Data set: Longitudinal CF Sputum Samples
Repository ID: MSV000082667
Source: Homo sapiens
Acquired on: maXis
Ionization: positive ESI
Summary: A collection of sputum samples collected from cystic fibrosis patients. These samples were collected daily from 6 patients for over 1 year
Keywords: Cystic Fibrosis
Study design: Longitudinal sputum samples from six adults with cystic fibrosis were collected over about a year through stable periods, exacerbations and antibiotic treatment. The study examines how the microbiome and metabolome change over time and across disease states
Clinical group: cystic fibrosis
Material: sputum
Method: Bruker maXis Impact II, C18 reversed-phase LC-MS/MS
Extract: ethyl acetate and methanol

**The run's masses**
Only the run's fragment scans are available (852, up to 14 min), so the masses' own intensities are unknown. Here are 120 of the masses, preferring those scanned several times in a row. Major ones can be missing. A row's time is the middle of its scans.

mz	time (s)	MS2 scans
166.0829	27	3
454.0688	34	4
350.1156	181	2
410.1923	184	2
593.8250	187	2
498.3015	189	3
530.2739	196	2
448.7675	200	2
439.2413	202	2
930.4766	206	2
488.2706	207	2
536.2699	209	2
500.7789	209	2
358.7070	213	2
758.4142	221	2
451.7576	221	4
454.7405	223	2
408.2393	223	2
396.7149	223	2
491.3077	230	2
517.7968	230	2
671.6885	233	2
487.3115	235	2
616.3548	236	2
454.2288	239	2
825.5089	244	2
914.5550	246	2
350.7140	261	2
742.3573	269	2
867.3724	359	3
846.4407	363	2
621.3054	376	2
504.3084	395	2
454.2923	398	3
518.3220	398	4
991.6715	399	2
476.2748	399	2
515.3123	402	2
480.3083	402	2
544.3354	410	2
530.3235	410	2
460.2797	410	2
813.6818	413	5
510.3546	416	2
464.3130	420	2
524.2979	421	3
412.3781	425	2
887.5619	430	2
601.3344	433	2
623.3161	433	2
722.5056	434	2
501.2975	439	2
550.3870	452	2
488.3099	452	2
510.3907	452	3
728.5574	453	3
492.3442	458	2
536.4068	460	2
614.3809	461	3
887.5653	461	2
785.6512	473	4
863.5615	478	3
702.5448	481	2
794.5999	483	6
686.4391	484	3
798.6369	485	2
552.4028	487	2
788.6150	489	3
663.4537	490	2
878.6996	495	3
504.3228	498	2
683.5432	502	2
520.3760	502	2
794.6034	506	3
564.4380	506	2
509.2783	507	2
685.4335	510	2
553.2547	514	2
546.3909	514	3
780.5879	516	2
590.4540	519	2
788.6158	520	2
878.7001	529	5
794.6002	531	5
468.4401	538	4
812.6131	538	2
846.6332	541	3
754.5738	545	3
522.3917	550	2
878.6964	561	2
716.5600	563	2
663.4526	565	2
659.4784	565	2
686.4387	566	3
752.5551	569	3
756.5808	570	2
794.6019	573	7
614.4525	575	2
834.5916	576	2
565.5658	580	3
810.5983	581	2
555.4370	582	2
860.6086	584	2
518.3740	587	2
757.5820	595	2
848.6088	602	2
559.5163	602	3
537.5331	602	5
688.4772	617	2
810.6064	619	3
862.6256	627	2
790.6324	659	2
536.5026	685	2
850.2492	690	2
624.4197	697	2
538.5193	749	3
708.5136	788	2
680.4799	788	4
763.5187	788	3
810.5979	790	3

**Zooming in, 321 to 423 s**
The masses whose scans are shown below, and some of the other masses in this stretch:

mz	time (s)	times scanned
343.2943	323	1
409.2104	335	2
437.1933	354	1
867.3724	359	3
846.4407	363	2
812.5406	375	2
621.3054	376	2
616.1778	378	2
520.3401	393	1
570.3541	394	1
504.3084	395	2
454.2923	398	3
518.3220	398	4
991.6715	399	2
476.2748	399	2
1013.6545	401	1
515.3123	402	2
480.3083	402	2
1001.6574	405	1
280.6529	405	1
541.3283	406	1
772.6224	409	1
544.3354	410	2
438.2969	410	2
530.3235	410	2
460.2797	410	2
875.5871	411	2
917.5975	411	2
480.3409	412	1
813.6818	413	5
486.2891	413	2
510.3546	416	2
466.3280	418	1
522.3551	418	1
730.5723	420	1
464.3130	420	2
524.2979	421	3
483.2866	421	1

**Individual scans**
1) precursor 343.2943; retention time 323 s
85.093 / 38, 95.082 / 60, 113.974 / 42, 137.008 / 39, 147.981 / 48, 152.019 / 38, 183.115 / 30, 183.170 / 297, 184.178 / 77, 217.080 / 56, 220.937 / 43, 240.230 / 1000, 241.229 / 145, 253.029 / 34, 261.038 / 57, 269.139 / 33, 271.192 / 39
Ion formula probably C19H39N2O3+. A better scan would help confirm this.
Peak formulas, by exact mass:
240.230 C15H30NO+
241.229 C14H29N2O+

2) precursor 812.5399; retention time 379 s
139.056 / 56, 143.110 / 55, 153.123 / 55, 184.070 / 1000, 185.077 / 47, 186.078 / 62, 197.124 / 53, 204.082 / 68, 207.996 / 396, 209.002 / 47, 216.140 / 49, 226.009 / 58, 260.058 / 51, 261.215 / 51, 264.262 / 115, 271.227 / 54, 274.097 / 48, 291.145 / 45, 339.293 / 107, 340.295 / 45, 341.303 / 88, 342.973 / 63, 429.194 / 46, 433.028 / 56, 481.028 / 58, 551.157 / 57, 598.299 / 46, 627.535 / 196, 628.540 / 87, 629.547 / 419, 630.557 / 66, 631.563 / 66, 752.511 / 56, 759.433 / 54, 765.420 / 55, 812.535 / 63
Composition C44H79NO10P+; not identified further.
Peak formulas, by exact mass:
204.082 C15H10N+
216.140 C14H18NO+
226.009 C5H9NO7P+
271.227 C16H31O3+
341.303 C21H41O3+
627.535 C41H71O4+
629.547 C41H73O4+
631.563 C41H75O4+
812.535 C44H79NO10P+ precursor

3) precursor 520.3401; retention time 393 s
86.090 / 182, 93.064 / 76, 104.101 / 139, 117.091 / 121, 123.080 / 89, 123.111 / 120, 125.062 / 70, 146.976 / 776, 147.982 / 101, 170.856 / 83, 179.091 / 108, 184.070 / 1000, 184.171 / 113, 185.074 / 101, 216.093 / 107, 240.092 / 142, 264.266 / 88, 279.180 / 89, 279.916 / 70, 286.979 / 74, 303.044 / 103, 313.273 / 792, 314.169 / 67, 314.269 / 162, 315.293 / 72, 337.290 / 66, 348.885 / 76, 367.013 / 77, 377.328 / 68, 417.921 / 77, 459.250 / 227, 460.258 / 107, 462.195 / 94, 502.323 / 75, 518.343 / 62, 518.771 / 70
Ion formula probably C26H51NO7P+.

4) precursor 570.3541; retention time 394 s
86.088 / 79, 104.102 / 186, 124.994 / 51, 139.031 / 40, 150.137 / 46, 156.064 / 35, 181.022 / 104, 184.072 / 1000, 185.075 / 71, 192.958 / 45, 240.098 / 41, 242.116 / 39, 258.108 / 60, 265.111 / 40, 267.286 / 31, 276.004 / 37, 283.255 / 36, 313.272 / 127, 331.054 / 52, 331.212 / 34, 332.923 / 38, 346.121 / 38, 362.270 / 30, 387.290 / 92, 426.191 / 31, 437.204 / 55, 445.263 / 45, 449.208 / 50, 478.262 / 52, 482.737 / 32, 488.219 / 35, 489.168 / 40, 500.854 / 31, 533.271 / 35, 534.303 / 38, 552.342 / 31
Ion C30H53NO7P+, likely [M+H]+ of C30H52NO7P; structure open. Class: Glycerophospholipids.
Peak formulas, by exact mass:
240.098 C8H19NO5P+
258.108 C8H21NO6P+
313.272 C19H37O3+
387.290 C25H39O3+

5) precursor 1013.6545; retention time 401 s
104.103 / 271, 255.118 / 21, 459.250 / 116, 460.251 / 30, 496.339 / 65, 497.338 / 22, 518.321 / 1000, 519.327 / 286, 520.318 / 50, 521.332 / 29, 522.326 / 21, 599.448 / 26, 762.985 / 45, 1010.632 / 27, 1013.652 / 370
Composition C48H100N2NaO14P2+; not identified further.

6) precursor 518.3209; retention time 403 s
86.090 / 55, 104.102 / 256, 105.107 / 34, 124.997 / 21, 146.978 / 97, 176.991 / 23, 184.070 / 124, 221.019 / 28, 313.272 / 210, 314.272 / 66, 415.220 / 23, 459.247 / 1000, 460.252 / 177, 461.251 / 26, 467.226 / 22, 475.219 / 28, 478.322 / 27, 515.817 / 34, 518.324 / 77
Composition C24H50NNaO7P+; not identified further. Class: Glycerophospholipids.
Peak formulas, by exact mass:
313.272 C19H37O3+
459.247 C21H41NaO7P+ loss of C3H9N
518.324 C24H50NNaO7P+ precursor

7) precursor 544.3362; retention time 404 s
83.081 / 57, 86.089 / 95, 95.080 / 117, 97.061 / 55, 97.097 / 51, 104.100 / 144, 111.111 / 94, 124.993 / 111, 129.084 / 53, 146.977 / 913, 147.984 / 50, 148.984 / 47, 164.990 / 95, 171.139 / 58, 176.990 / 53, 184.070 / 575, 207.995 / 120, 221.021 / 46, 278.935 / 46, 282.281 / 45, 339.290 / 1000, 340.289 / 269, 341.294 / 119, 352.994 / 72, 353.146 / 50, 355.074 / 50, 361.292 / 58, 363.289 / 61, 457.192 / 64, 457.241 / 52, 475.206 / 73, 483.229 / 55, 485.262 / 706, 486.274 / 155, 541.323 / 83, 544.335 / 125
Ion formula probably C28H51NO7P+. Class: Glycerophospholipids.
Peak formulas, by exact mass:
171.139 C10H19O2+
339.290 C21H39O3+
363.289 C23H39O3+
485.262 C25H42O7P+ loss of C3H9N
544.335 C28H51NO7P+ precursor

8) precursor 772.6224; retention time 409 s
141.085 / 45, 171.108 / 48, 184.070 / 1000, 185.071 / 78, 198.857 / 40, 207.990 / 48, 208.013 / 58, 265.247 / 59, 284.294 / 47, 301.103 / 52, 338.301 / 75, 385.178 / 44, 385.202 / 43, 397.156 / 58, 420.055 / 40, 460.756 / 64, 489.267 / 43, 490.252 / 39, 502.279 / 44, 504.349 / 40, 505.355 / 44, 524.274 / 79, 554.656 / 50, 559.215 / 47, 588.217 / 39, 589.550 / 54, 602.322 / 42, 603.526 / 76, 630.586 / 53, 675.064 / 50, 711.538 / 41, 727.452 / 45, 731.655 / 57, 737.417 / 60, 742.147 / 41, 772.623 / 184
Ion formula probably C44H87NO7P+.

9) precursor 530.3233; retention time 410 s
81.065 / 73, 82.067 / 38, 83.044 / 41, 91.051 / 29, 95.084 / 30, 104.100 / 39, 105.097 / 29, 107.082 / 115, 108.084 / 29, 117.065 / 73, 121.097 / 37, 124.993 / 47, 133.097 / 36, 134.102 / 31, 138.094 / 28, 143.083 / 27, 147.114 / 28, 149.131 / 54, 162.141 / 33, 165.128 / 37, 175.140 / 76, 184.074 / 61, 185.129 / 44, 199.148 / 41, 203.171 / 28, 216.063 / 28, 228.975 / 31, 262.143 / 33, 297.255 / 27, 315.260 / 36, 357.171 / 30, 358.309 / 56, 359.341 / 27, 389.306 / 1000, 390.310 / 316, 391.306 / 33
Composition C27H49NO7P+; not identified further.
Peak formulas, by exact mass:
149.131 C11H17+
199.148 C15H19+
358.309 C24H40NO+
389.306 C25H41O3+

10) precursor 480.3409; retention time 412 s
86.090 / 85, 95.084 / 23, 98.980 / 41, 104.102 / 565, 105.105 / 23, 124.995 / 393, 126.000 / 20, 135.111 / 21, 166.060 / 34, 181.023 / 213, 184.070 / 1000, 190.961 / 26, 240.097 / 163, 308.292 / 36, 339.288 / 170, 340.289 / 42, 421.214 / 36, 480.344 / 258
Composition C24H51NO6P+; not identified further. A better scan would help confirm this. Much of the strong signal is not assigned to this ion.

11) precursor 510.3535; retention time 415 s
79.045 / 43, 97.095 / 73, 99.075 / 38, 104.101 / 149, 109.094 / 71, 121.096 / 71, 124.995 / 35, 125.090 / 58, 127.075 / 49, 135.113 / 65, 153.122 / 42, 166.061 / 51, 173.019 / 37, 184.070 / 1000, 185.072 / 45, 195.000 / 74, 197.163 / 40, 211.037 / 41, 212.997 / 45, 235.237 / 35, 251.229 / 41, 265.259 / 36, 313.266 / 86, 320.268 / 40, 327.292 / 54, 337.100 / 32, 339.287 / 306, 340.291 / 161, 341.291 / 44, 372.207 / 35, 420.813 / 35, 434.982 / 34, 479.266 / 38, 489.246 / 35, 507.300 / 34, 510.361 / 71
Ion formula probably C25H53NO7P+.

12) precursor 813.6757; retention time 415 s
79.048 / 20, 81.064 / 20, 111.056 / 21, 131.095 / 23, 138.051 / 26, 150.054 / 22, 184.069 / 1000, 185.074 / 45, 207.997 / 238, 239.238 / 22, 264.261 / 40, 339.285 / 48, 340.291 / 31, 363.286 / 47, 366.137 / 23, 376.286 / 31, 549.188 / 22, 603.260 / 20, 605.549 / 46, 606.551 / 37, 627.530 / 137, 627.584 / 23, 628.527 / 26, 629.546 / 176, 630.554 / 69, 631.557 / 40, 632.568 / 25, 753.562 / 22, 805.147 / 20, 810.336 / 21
Ion formula probably C47H94N2O6P+. A better scan would help confirm this.

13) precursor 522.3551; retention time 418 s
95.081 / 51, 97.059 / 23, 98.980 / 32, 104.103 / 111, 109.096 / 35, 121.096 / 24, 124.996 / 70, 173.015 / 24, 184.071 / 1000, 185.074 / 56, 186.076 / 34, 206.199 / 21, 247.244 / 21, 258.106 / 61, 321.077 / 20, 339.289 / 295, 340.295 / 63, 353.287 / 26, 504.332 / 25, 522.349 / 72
Composition C26H53NO7P+; not identified further.
Peak formulas, by exact mass:
339.289 C21H39O3+
522.349 C26H53NO7P+ precursor

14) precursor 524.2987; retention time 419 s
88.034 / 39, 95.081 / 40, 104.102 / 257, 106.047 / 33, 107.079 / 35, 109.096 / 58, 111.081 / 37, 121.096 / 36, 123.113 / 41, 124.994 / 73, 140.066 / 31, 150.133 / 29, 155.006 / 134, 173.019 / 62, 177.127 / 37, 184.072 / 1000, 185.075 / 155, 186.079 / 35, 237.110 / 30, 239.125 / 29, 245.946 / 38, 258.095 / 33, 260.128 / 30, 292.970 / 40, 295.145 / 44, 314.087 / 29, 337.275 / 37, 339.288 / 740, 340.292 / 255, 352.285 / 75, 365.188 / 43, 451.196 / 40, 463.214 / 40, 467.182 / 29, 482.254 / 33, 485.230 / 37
[M+H]+ of LPS 18:1, C24H46NO9P.
Peak formulas, by exact mass:
173.019 C3H10O6P+
339.288 C21H39O3+
352.285 C21H38NO3+

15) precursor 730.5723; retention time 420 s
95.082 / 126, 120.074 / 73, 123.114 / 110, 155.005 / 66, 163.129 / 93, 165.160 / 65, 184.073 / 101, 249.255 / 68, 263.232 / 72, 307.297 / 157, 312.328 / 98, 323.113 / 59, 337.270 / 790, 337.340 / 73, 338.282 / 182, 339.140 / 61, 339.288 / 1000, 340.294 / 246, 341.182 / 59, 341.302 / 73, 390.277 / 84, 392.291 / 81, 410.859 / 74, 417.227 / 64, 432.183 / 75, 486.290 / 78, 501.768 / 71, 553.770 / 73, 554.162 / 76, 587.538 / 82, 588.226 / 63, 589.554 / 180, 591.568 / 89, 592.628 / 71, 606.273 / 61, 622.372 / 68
Ion formula probably C41H81NO7P+.
Peak formulas, by exact mass:
307.297 C21H39O+
312.328 C20H42NO+
337.270 C21H37O3+
339.288 C21H39O3+
341.302 C21H41O3+
587.538 C39H71O3+
589.554 C39H73O3+
591.568 C39H75O3+

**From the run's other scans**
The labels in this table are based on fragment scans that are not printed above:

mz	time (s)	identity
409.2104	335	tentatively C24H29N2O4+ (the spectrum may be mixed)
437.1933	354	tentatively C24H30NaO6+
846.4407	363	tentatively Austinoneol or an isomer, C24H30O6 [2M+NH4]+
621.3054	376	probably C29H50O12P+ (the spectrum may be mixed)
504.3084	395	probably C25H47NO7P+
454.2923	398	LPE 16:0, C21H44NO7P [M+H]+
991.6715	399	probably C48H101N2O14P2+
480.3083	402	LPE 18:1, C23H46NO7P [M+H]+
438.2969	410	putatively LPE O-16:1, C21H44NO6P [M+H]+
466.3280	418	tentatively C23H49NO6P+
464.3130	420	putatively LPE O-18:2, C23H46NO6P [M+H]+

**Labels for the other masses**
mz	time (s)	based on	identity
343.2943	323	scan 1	tentatively C19H39N2O3+
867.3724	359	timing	probably [2M+K]+ of the molecule that gives 846.4407 (tentatively Austinoneol or an isomer)
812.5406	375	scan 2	C44H79NO10P+
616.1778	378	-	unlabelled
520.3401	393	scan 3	tentatively C26H51NO7P+
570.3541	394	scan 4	probably C30H52NO7P [M+H]+
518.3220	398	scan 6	C24H50NNaO7P+
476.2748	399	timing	probably [M+Na]+ of the molecule that gives 454.2923 (LPE 16:0)
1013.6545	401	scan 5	C48H100N2NaO14P2+
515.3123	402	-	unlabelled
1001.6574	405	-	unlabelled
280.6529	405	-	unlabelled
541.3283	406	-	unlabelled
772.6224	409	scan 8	tentatively C44H87NO7P+
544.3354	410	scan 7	tentatively C28H51NO7P+
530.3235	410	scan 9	C27H49NO7P+
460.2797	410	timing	probably [M+Na]+ of the molecule that gives 438.2969 (putatively LPE O-16:1)
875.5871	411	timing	probably [2M+H]+ of the molecule that gives 438.2969 (putatively LPE O-16:1)
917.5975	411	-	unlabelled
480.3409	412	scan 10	probably C24H51NO6P+ (the spectrum may be mixed)
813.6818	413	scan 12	tentatively C47H94N2O6P+
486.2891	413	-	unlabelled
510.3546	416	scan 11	tentatively C25H53NO7P+
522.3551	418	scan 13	C26H53NO7P+
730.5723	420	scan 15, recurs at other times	tentatively C41H81NO7P+ (perhaps background, or a peak's tail)
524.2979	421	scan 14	LPS 18:1, C24H46NO9P [M+H]+
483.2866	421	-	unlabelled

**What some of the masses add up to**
- At 363 s, 2 masses probably come from one molecule, tentatively Austinoneol or an isomer (C24H30O6): 846.4407 [2M+NH4]+ and 867.3724 [2M+K]+.
- At 398 s, 2 masses probably come from one molecule, LPE 16:0 (C21H44NO7P): 454.2923 [M+H]+ and 476.2748 [M+Na]+.
- At 410 s, 3 masses probably come from one molecule, putatively LPE O-16:1 (C21H44NO6P): 438.2969 [M+H]+, 460.2797 [M+Na]+ and 875.5871 [2M+H]+.